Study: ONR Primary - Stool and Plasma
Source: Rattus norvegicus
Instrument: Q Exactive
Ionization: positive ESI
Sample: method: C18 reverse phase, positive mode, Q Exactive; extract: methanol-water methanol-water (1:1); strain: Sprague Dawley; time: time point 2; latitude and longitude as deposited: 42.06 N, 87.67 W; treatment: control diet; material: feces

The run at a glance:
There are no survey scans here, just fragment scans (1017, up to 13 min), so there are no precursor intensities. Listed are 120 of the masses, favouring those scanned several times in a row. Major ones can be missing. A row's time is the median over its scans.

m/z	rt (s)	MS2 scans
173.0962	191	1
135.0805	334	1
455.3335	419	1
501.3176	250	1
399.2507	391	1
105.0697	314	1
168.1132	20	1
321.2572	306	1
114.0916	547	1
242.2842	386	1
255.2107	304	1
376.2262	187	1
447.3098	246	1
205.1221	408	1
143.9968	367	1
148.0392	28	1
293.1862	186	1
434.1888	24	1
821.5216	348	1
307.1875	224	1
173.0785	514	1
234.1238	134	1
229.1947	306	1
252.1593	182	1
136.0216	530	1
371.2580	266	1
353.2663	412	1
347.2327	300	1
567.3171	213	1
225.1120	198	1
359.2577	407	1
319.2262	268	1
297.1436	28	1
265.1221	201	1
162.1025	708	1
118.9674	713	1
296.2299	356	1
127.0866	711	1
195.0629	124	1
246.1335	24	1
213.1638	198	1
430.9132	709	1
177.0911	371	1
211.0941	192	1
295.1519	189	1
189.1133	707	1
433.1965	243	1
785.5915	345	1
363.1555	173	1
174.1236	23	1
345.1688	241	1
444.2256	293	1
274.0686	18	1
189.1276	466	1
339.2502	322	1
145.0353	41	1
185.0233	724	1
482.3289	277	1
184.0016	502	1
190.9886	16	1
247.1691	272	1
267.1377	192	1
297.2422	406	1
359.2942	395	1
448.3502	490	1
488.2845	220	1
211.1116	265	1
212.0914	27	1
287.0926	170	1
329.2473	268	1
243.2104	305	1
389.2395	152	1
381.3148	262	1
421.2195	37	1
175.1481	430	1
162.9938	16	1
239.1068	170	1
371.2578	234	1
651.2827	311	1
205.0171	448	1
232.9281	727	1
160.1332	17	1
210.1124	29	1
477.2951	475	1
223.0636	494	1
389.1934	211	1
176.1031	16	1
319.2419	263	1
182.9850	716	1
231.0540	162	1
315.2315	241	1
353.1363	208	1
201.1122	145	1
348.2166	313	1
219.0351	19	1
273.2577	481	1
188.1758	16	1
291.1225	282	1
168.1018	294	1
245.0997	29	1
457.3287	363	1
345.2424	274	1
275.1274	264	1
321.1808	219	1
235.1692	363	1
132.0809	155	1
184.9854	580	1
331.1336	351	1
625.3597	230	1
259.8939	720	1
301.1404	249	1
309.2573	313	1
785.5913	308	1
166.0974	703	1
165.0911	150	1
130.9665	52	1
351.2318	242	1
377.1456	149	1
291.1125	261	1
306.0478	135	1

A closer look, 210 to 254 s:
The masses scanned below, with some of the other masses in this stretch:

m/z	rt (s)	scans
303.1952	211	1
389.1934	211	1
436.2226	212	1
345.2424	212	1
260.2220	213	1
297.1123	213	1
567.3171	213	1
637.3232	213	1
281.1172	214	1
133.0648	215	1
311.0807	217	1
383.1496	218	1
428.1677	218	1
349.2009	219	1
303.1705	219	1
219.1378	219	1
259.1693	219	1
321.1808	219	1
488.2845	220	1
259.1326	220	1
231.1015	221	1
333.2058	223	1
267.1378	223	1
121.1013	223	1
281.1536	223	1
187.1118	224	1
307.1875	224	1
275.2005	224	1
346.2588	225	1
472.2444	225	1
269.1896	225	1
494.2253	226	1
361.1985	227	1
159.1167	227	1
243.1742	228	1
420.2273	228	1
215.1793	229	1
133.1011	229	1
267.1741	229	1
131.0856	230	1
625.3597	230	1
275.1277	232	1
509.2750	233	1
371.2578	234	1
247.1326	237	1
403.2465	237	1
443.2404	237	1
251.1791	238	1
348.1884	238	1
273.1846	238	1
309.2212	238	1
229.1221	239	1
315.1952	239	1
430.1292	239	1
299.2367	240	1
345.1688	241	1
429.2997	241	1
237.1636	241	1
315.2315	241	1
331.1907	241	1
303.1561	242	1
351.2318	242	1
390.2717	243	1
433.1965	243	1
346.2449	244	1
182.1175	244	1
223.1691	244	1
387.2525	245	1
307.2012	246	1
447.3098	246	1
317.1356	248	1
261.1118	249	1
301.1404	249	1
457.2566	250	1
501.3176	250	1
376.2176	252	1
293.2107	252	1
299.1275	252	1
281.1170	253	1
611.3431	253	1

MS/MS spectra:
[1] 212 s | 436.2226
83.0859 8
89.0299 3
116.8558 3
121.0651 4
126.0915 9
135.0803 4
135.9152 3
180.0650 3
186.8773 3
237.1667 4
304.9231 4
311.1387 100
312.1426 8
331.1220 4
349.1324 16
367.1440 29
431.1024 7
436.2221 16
Best ion formula, uncertain: C25H30N3O4+. Another ion of the same compound would help confirm this. (p = 0.56).
Assigned peaks: 436.2221: C25H30N3O4+ (precursor); 349.1324: C21H19NO4+•; 311.1387: C18H19N2O3+; 126.0915: C7H12NO+; 83.0859: C6H11+

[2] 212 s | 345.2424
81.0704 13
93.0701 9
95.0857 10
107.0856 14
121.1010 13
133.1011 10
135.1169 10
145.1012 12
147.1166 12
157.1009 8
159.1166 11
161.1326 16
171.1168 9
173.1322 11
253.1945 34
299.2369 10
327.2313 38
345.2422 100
Ion formula C22H33O3+; adduct and structure open. (p = 1.00).
Assigned peaks: 345.2422: C22H33O3+ (precursor); 327.2313: C22H31O2+ loss of H2O; 299.2369: C21H31O+ loss of CH2O2; 253.1945: C19H25+ loss of C3H8O3; 173.1322: C13H17+; 171.1168: C13H15+; 161.1326: C12H17+; 159.1166: C12H15+; 157.1009: C12H13+; 147.1166: C11H15+; 145.1012: C11H13+; 135.1169: C10H15+; 133.1011: C10H13+; 121.1010: C9H13+; 107.0856: C8H11+; 95.0857: C7H11+; 93.0701: C7H9+; 81.0704: C6H9+
Chance of each structure: 17% Dinorhyocholic acid, CC(C(=O)O)C1CCC2C3C(O)C(O)C4CC(O)CCC4(C)C3CCC12C as [M+H-2H2O]+; 9% CC1C(=O)OC2CC3C4CCC5CC6OC6CC5(C)C4CCC3(C)C21 as [M+H]+; 7% CC1C(=O)OC2CC3C4CCC5CC(O)C(O)CC5(C)C4CCC3(C)C21 as [M+H-H2O]+; 4% CC(C(=O)O)C1CCC2C3CC(=O)C45CC4CCC5(C)C3CCC12C as [M+H]+; 4% CC1C(=O)OC2CC3C4CCC5CC(=O)CCC5(C)C4CCC3(C)C21 as [M+H]+; 59% other

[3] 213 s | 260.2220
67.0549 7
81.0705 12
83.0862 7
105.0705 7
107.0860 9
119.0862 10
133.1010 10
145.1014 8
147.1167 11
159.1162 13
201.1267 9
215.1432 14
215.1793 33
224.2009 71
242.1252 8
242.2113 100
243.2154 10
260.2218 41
Likely formula C14H29NO3 ([M+H]+, ion C14H30NO3+). (p = 0.95).
Assigned peaks: 260.2218: C14H30NO3+ (precursor); 242.2113: C14H28NO2+ loss of H2O; 224.2009: C14H26NO+ loss of 2 H2O; 147.1167: C11H15+; 133.1010: C10H13+; 119.0862: C9H11+; 107.0860: C8H11+; 105.0705: C8H9+; 83.0862: C6H11+; 81.0705: C6H9+; 67.0549: C5H7+

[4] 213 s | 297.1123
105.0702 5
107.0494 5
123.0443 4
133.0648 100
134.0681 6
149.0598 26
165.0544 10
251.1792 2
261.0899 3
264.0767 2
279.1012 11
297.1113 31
Level 3: related to the [M+H-H2O]+ ion of Enterolactone, O=C1OCC(Cc2cccc(O)c2)C1Cc1cccc(O)c1, with +O (+15.9949 Da). (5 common, 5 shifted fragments) That gives C18H17O4+. Probably an extra oxygen (hydroxylated or oxidized form); the site is not known. Treat the relationship as a lead only.
Assigned peaks: 297.1113: C18H17O4+ (precursor); 279.1012: C18H15O3+ loss of H2O; 165.0544: C9H9O3+; 149.0598: C9H9O2+; 133.0648: C9H9O+; 123.0443: C7H7O2+; 107.0494: C7H7O+; 105.0702: C8H9+

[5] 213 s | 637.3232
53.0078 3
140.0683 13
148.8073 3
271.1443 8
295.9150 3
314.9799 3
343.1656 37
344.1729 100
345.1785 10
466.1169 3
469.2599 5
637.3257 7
Likely formula C17H22N2O4 ([2M+H]+, ion C34H45N4O8+). Another ion of the same compound would help confirm this. (p = 0.86).
Assigned peaks: 637.3257: C34H45N4O8+ (precursor); 344.1729: C19H24N2O4+•; 343.1656: C19H23N2O4+; 271.1443: C16H19N2O2+

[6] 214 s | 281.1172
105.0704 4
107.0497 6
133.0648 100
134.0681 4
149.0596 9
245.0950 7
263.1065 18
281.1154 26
Ion formula C18H17O3+; adduct and structure open. (p = 0.98).
Assigned peaks: 281.1154: C18H17O3+ (precursor); 263.1065: C18H15O2+ loss of H2O; 149.0596: C9H9O2+; 133.0648: C9H9O+; 107.0497: C7H7O+

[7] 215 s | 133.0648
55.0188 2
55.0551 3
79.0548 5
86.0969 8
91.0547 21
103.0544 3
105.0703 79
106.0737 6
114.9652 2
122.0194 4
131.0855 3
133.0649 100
Neutral formula C9H8O ([M+H]+); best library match cinnamaldehyde, SMILES O=CC=Cc1ccccc1.
Assigned peaks: 133.0649: C9H9O+ (precursor); 105.0703: C8H9+ loss of CO; 103.0544: C8H7+ loss of CH2O; 91.0547: C7H7+ benzyl/tropylium; 79.0548: C6H7+ (*c1ccccc1); 55.0188: C3H3O+ loss of C6H6

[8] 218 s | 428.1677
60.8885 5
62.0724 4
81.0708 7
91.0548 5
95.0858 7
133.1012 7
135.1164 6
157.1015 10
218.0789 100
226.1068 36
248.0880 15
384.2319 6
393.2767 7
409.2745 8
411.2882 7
Best ion formula, uncertain: C21H27NNaO7+. Another ion of the same compound would help confirm this. (p = 0.82).
Assigned peaks: 226.1068: C11H16NO4+; 218.0789: C10H13NNaO3+; 157.1015: C12H13+; 135.1164: C10H15+; 133.1012: C10H13+; 95.0858: C7H11+; 91.0548: C7H7+; 81.0708: C6H9+

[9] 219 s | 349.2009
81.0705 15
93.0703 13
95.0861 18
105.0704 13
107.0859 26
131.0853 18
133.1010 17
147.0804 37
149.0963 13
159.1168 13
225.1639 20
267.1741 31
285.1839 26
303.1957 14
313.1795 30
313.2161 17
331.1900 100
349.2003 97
Ion formula C20H29O5+; adduct and structure open. (p = 0.99).
Assigned peaks: 349.2003: C20H29O5+ (precursor); 331.1900: C20H27O4+ loss of H2O; 313.1795: C20H25O3+ loss of 2 H2O; 303.1957: C19H27O3+ loss of CH2O2; 267.1741: C19H23O+; 225.1639: C17H21+; 159.1168: C12H15+; 149.0963: C10H13O+; 147.0804: C10H11O+; 133.1010: C10H13+; 131.0853: C10H11+; 107.0859: C8H11+; 105.0704: C8H9+; 95.0861: C7H11+; 93.0703: C7H9+; 81.0705: C6H9+

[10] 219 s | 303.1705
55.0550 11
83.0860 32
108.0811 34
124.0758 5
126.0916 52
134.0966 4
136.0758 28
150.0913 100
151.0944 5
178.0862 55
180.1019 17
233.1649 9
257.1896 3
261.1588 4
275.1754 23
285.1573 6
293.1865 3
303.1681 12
Ion formula C17H23N2O3+; adduct and structure open. (p = 0.99).
Assigned peaks: 303.1681: C17H23N2O3+ (precursor); 275.1754: C16H23N2O2+ loss of CO; 233.1649: C14H21N2O+ loss of C3H2O2; 180.1019: C10H14NO2+; 178.0862: C10H12NO2+; 150.0913: C9H12NO+; 136.0758: C8H10NO+; 134.0966: C9H12N+; 126.0916: C7H12NO+; 124.0758: C7H10NO+; 108.0811: C7H10N+; 83.0860: C6H11+; 55.0550: C4H7+

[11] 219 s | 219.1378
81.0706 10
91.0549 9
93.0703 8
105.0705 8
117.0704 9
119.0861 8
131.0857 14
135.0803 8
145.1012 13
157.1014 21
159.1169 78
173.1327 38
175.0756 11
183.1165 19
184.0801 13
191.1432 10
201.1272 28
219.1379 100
Ion formula C14H19O2+; adduct and structure open. (p = 1.00).
Assigned peaks: 219.1379: C14H19O2+ (precursor); 201.1272: C14H17O+ loss of H2O; 191.1432: C13H19O+ loss of CO; 183.1165: C14H15+ loss of 2 H2O; 175.0756: C11H11O2+ loss of C3H8; 173.1327: C13H17+ loss of CH2O2; 159.1169: C12H15+ loss of C2H4O2; 157.1014: C12H13+ loss of C2H6O2; 145.1012: C11H13+ loss of C3H6O2; 135.0803: C9H11O+ loss of C5H8O; 131.0857: C10H11+ loss of C4H8O2; 119.0861: C9H11+; 117.0704: C9H9+; 105.0705: C8H9+; 93.0703: C7H9+; 91.0549: C7H7+; 81.0706: C6H9+

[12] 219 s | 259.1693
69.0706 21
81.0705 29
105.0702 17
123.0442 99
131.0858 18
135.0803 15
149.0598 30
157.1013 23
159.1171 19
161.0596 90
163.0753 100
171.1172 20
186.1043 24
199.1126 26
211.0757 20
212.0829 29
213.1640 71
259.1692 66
Ion formula C17H23O2+; adduct and structure open. (p = 0.99).
Assigned peaks: 259.1692: C17H23O2+ (precursor); 213.1640: C16H21+ loss of CH2O2; 199.1126: C14H15O+ loss of C3H8O; 186.1043: C13H14O+•; 171.1172: C13H15+ loss of C4H8O2; 163.0753: C10H11O2+ loss of C7H12; 161.0596: C10H9O2+ loss of C7H14; 159.1171: C12H15+; 157.1013: C12H13+; 149.0598: C9H9O2+; 135.0803: C9H11O+; 131.0858: C10H11+; 123.0442: C7H7O2+; 105.0702: C8H9+; 81.0705: C6H9+; 69.0706: C5H9+

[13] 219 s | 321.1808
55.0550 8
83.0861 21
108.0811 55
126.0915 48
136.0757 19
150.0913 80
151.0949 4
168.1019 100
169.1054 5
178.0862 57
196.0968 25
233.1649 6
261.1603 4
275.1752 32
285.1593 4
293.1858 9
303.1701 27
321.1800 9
Likely formula C17H24N2O4 ([M+H]+, ion C17H25N2O4+). (p = 0.92).
Assigned peaks: 321.1800: C17H25N2O4+ (precursor); 303.1701: C17H23N2O3+ loss of H2O; 293.1858: C16H25N2O3+ loss of CO; 285.1593: C17H21N2O2+ loss of 2 H2O; 275.1752: C16H23N2O2+ loss of CH2O2; 261.1603: C15H21N2O2+ loss of C2H4O2; 233.1649: C14H21N2O+ loss of C3H4O3; 196.0968: C10H14NO3+; 178.0862: C10H12NO2+; 168.1019: C9H14NO2+; 150.0913: C9H12NO+; 136.0757: C8H10NO+; 126.0915: C7H12NO+; 108.0811: C7H10N+; 83.0861: C6H11+; 55.0550: C4H7+

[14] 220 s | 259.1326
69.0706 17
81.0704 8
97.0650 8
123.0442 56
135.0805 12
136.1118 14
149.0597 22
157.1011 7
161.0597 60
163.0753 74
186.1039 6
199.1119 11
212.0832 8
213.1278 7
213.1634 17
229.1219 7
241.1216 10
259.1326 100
Ion formula C16H19O3+; adduct and structure open. (p = 1.00).
Assigned peaks: 259.1326: C16H19O3+ (precursor); 229.1219: C15H17O2+ loss of CH2O; 213.1278: C15H17O+ loss of CH2O2; 212.0832: C14H12O2+•; 199.1119: C14H15O+ loss of C2H4O2; 163.0753: C10H11O2+ loss of C6H8O; 161.0597: C10H9O2+ loss of C6H10O; 157.1011: C12H13+; 149.0597: C9H9O2+; 135.0805: C9H11O+; 123.0442: C7H7O2+; 97.0650: C6H9O+; 81.0704: C6H9+; 69.0706: C5H9+

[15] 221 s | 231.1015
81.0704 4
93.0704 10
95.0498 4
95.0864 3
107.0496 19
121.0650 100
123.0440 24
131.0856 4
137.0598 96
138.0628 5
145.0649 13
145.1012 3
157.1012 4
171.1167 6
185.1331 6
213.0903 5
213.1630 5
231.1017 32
Level 3: C14H14O3 | [M+H]+ | Dihydroresveratrol or isomer | Oc1ccc(CCc2cc(O)cc(O)c2)cc1.
Assigned peaks: 231.1017: C14H15O3+ (precursor); 213.0903: C14H13O2+ loss of H2O; 137.0598: C8H9O2+ loss of C6H6O; 121.0650: C8H9O+; 107.0496: C7H7O+

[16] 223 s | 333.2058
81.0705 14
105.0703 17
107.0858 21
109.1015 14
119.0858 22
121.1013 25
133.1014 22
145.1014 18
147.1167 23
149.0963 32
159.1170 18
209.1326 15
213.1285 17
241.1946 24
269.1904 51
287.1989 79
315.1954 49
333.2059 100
Ion formula C20H29O4+; adduct and structure open. (p = 1.00).
Assigned peaks: 333.2059: C20H29O4+ (precursor); 315.1954: C20H27O3+ loss of H2O; 269.1904: C19H25O+ loss of CH2O2 + H2O; 241.1946: C18H25+ loss of C2H4O4; 213.1285: C15H17O+; 159.1170: C12H15+; 149.0963: C10H13O+; 147.1167: C11H15+; 145.1014: C11H13+; 133.1014: C10H13+; 121.1013: C9H13+; 119.0858: C9H11+; 109.1015: C8H13+; 107.0858: C8H11+; 105.0703: C8H9+; 81.0705: C6H9+

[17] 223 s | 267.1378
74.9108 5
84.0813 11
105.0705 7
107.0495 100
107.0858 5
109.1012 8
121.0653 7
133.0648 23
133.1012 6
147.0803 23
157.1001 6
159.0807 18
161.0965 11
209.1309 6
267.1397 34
Formula only (level 4): ion C18H19O2+; adduct uncertain.
Assigned peaks: 267.1397: C18H19O2+ (precursor); 161.0965: C11H13O+; 159.0807: C11H11O+; 147.0803: C10H11O+; 133.1012: C10H13+; 133.0648: C9H9O+; 121.0653: C8H9O+; 109.1012: C8H13+; 107.0858: C8H11+; 107.0495: C7H7O+; 105.0705: C8H9+

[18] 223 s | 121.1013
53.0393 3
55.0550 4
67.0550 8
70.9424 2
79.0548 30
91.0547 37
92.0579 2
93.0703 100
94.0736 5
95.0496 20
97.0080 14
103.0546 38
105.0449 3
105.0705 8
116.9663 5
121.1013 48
Ion formula C9H13+; adduct and structure open. May be an in-source fragment. (p = 1.00).
Assigned peaks: 121.1013: C9H13+ (precursor); 105.0705: C8H9+ loss of CH4; 93.0703: C7H9+ loss of C2H4; 91.0547: C7H7+ loss of C2H6; 79.0548: C6H7+ loss of C3H6; 67.0550: C5H7+ loss of C4H6

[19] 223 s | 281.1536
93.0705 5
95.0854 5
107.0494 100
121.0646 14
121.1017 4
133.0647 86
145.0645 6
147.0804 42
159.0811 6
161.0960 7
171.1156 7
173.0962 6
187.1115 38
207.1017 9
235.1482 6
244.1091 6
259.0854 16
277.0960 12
Ion formula C19H21O2+; adduct and structure open. (p = 0.98).
Assigned peaks: 235.1482: C18H19+ loss of CH2O2; 187.1115: C13H15O+ loss of C6H6O; 173.0962: C12H13O+; 161.0960: C11H13O+; 159.0811: C11H11O+; 147.0804: C10H11O+; 145.0645: C10H9O+; 133.0647: C9H9O+; 121.1017: C9H13+; 121.0646: C8H9O+; 107.0494: C7H7O+; 95.0854: C7H11+; 93.0705: C7H9+

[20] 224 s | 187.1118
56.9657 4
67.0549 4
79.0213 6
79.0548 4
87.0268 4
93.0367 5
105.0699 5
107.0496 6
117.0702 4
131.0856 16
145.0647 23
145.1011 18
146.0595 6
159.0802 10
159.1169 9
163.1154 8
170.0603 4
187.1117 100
Ion formula C13H15O+; adduct and structure open. (p = 0.96).
Assigned peaks: 187.1117: C13H15O+ (precursor); 159.1169: C12H15+ loss of CO; 159.0802: C11H11O+ loss of C2H4; 145.1011: C11H13+ loss of C2H2O; 145.0647: C10H9O+ loss of C3H6; 131.0856: C10H11+ loss of C3H4O; 117.0702: C9H9+ loss of C4H6O; 107.0496: C7H7O+ loss of C6H8; 105.0699: C8H9+ loss of C5H6O; 79.0548: C6H7+; 67.0549: C5H7+

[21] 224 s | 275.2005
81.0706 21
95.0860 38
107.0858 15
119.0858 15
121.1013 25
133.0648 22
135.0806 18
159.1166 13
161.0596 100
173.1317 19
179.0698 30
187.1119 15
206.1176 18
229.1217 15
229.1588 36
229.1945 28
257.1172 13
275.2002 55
Ion formula C18H27O2+; adduct and structure open. (p = 1.00).
Assigned peaks: 275.2002: C18H27O2+ (precursor); 229.1945: C17H25+ loss of CH2O2; 229.1588: C16H21O+ loss of C2H6O; 187.1119: C13H15O+ loss of C5H12O; 161.0596: C10H9O2+; 159.1166: C12H15+; 135.0806: C9H11O+; 133.0648: C9H9O+; 121.1013: C9H13+; 119.0858: C9H11+; 107.0858: C8H11+; 95.0860: C7H11+; 81.0706: C6H9+

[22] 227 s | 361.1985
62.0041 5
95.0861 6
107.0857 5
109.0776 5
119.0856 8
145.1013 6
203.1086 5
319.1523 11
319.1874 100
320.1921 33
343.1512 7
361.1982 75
Best ion formula, uncertain: C19H30NaO5+. A better scan would help confirm this. (p = 0.80).
Assigned peaks: 361.1982: C19H30NaO5+ (precursor); 319.1874: C17H28NaO4+ loss of C2H2O; 319.1523: C16H24NaO5+ loss of C3H6; 145.1013: C11H13+; 119.0856: C9H11+; 107.0857: C8H11+; 95.0861: C7H11+

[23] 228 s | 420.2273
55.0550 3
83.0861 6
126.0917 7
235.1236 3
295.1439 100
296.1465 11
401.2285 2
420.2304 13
Likely formula C25H29N3O3 ([M+H]+, ion C25H30N3O3+). (p = 0.70).
Assigned peaks: 420.2304: C25H30N3O3+ (precursor); 295.1439: C18H19N2O2+; 126.0917: C7H12NO+; 83.0861: C6H11+

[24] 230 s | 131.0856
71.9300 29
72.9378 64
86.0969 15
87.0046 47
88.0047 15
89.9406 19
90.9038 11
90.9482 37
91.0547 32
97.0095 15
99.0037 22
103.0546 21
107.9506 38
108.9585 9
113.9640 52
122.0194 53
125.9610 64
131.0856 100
Mass differences fit C2H4 to 103.0546. Low-mass fragments fit 103.0546 C8H7+, 91.0547 C7H7+. Often a marker: 91.0547 (benzyl or tropylium); isomers are possible.

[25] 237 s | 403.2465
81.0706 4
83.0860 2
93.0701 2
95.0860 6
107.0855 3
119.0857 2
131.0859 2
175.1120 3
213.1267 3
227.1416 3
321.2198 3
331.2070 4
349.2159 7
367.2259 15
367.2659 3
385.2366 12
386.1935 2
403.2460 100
Likely formula C24H34O5 ([M+H]+, ion C24H35O5+). (p = 0.77). Class: Steroids and steroid derivatives. A better scan would help confirm this.
Assigned peaks: 403.2460: C24H35O5+ (precursor); 349.2159: C24H29O2+ loss of 3 H2O; 331.2070: C24H27O+; 213.1267: C15H17O+; 175.1120: C12H15O+; 131.0859: C10H11+; 119.0857: C9H11+; 107.0855: C8H11+; 95.0860: C7H11+; 93.0701: C7H9+; 83.0860: C6H11+; 81.0706: C6H9+

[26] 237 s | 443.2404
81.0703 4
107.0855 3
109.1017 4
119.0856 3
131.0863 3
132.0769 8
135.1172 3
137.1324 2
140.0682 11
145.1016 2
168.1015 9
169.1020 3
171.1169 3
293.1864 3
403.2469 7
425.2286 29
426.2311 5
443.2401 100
Likely formula C24H36O6 ([M+Na]+, ion C24H36NaO6+).

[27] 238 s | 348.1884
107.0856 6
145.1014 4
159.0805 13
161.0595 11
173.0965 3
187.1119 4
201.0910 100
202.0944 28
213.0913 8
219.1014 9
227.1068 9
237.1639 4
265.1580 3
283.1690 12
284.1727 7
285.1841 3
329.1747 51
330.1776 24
Reads as calcium adduct ion (CaC15H34NO3S+). (p = 0.53)

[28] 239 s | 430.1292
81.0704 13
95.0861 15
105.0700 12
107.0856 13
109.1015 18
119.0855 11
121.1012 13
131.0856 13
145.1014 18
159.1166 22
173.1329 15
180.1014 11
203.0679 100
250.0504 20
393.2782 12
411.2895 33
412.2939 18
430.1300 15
Low-mass fragments fit 173.1329 C13H17+, 159.1166 C12H15+, 145.1014 C11H13+, 131.0856 C10H11+, 121.1012 C9H13+, 119.0855 C9H11+, 109.1015 C8H13+, 107.0856 C8H11+, 105.0700 C8H9+, 95.0861 C7H11+, 81.0704 C6H9+.

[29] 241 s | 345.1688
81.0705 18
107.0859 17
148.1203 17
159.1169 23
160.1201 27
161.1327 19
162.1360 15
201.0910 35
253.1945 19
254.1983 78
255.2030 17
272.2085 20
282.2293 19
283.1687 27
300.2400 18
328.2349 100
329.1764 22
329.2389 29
Ion formula C20H25O5+; adduct and structure open. A better scan would help confirm this. Much of the strong signal is not assigned to this ion.

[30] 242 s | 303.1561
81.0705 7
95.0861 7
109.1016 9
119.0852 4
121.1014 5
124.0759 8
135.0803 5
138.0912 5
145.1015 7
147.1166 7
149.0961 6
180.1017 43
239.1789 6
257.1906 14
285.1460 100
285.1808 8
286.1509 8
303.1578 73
Best ion formula, uncertain: C16H24NaO4+. (p = 0.50).
Assigned peaks: 303.1578: C16H24NaO4+ (precursor); 285.1460: C16H22NaO3+ loss of H2O; 149.0961: C10H13O+; 147.1166: C11H15+; 145.1015: C11H13+; 135.0803: C9H11O+; 121.1014: C9H13+; 119.0852: C9H11+; 109.1016: C8H13+; 95.0861: C7H11+; 81.0705: C6H9+

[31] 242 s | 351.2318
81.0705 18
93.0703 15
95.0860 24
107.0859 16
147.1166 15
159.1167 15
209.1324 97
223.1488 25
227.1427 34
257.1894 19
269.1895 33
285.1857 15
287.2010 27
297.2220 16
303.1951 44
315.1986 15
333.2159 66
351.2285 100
Low-mass fragments fit 159.1167 C12H15+, 147.1166 C11H15+, 107.0859 C8H11+, 95.0860 C7H11+, 93.0703 C7H9+, 81.0705 C6H9+.

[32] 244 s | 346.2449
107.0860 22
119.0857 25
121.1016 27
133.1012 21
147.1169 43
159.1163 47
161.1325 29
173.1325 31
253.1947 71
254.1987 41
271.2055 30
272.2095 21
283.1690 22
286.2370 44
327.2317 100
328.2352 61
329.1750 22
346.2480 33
Mass differences fit H2O to 328.2352. Low-mass fragments fit 161.1325 C12H17+, 147.1169 C11H15+, 133.1012 C10H13+, 121.1016 C9H13+, 119.0857 C9H11+, 107.0860 C8H11+.

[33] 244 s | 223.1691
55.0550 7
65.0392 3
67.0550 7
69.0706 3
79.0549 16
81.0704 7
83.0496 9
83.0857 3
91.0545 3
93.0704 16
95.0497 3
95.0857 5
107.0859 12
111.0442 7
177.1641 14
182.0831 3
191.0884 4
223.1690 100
Likely formula C14H22O2 ([M+H]+, ion C14H23O2+). (p = 0.71).
Assigned peaks: 223.1690: C14H23O2+ (precursor); 177.1641: C13H21+ loss of CH2O2; 111.0442: C6H7O2+; 107.0859: C8H11+; 95.0857: C7H11+; 95.0497: C6H7O+; 93.0704: C7H9+; 91.0545: C7H7+; 83.0857: C6H11+; 83.0496: C5H7O+; 81.0704: C6H9+; 79.0549: C6H7+; 69.0706: C5H9+; 67.0550: C5H7+; 65.0392: C5H5+; 55.0550: C4H7+

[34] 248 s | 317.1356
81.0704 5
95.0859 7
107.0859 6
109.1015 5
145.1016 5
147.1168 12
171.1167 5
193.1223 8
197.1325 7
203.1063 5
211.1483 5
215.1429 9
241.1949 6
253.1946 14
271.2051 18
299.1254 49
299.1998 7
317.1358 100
Likely formula C16H22O5 ([M+Na]+, ion C16H22NaO5+). (p = 0.74).
Assigned peaks: 317.1358: C16H22NaO5+ (precursor); 299.1254: C16H20NaO4+ loss of H2O; 215.1429: C15H19O+; 203.1063: C13H15O2+; 197.1325: C15H17+; 193.1223: C12H17O2+; 171.1167: C13H15+; 147.1168: C11H15+; 145.1016: C11H13+; 109.1015: C8H13+; 107.0859: C8H11+; 95.0859: C7H11+; 81.0704: C6H9+

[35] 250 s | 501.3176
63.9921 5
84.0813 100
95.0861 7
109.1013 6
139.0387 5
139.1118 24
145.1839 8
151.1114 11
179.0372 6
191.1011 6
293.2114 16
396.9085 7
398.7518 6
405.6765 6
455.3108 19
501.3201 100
Formula candidates: C25H45N2O8+, score 0.54. The first would be C25H44N2O8 as [M+H]+. If C25H45N2O8+: fragment formulas: 455.3108 C24H43N2O6+, 293.2114 C18H29O3+, 151.1114 C10H15O+, 139.1118 C9H15O+, 139.0387 C7H7O3+, 109.1013 C8H13+, 95.0861 C7H11+, 84.0813 C5H10N+.

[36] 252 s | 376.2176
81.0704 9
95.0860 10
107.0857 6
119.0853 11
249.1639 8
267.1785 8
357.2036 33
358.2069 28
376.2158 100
Likely formula C20H32O5 ([M+Na]+, ion C20H32NaO5+). What was isolated is the M+1 isotope of that ion. (p = 0.76)

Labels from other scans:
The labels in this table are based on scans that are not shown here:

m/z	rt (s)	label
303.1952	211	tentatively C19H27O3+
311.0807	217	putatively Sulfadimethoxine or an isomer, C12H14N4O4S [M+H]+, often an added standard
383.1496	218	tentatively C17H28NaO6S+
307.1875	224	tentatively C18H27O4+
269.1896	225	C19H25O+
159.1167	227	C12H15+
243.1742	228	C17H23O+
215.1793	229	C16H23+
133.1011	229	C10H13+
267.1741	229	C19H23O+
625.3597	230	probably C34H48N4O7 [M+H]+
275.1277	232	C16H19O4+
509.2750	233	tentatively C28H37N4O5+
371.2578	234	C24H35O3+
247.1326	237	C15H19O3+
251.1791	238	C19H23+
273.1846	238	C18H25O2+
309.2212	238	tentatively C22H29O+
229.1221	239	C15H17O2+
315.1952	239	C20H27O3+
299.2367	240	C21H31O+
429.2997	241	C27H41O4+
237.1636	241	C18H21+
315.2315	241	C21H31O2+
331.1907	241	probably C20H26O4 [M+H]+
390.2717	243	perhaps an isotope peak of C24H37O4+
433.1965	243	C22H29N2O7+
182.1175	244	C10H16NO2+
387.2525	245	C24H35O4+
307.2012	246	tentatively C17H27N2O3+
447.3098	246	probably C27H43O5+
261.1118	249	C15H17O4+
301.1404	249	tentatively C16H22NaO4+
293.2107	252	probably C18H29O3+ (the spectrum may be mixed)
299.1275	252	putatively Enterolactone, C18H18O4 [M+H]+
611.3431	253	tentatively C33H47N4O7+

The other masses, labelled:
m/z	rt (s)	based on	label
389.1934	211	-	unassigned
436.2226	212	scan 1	tentatively C25H30N3O4+
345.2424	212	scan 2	C22H33O3+
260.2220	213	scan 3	probably C14H29NO3 [M+H]+
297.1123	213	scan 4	C18H17O4+
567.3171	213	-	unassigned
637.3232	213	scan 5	probably C17H22N2O4 [2M+H]+
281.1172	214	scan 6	C18H17O3+
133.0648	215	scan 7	putatively cinnamaldehyde, C9H8O [M+H]+
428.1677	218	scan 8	tentatively C21H27NNaO7+
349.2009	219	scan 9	C20H29O5+
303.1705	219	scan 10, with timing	probably [M+H-H2O]+ of the molecule that gives 321.1808 (C17H24N2O4)
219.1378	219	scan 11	C14H19O2+
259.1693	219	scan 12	C17H23O2+
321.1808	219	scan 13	probably C17H24N2O4 [M+H]+
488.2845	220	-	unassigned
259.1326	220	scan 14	C16H19O3+
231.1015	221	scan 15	tentatively Dihydroresveratrol or an isomer, C14H14O3 [M+H]+
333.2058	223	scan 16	C20H29O4+
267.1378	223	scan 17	C18H19O2+
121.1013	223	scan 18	C9H13+
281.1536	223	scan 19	C19H21O2+
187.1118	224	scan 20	C13H15O+
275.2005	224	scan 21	C18H27O2+
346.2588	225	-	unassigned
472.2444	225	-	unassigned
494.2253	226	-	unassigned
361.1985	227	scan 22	tentatively C19H30NaO5+
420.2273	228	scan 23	probably C25H29N3O3 [M+H]+
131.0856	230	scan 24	unassigned
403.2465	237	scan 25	probably C24H34O5 [M+H]+
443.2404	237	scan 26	probably C24H36O6 [M+Na]+
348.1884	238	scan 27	probably a calcium adduct ion
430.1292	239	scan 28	unassigned
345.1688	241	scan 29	probably C20H25O5+ (the spectrum may be mixed)
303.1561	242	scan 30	tentatively C16H24NaO4+
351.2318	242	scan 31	unassigned
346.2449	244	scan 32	unassigned
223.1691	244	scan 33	probably C14H22O2 [M+H]+
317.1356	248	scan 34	probably C16H22O5 [M+Na]+
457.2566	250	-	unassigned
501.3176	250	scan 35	unassigned
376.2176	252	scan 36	perhaps an isotope peak of C20H32NaO5+
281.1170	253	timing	probably [M+H-H2O]+ of the molecule that gives 299.1275 (putatively Enterolactone)

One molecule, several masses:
- At 219 s, 2 masses probably come from one molecule, C17H24N2O4: 321.1808 [M+H]+ and 303.1705 [M+H-H2O]+.
- At 252 s, 2 masses probably come from one molecule, putatively Enterolactone (C18H18O4): 299.1275 [M+H]+ and 281.1170 [M+H-H2O]+.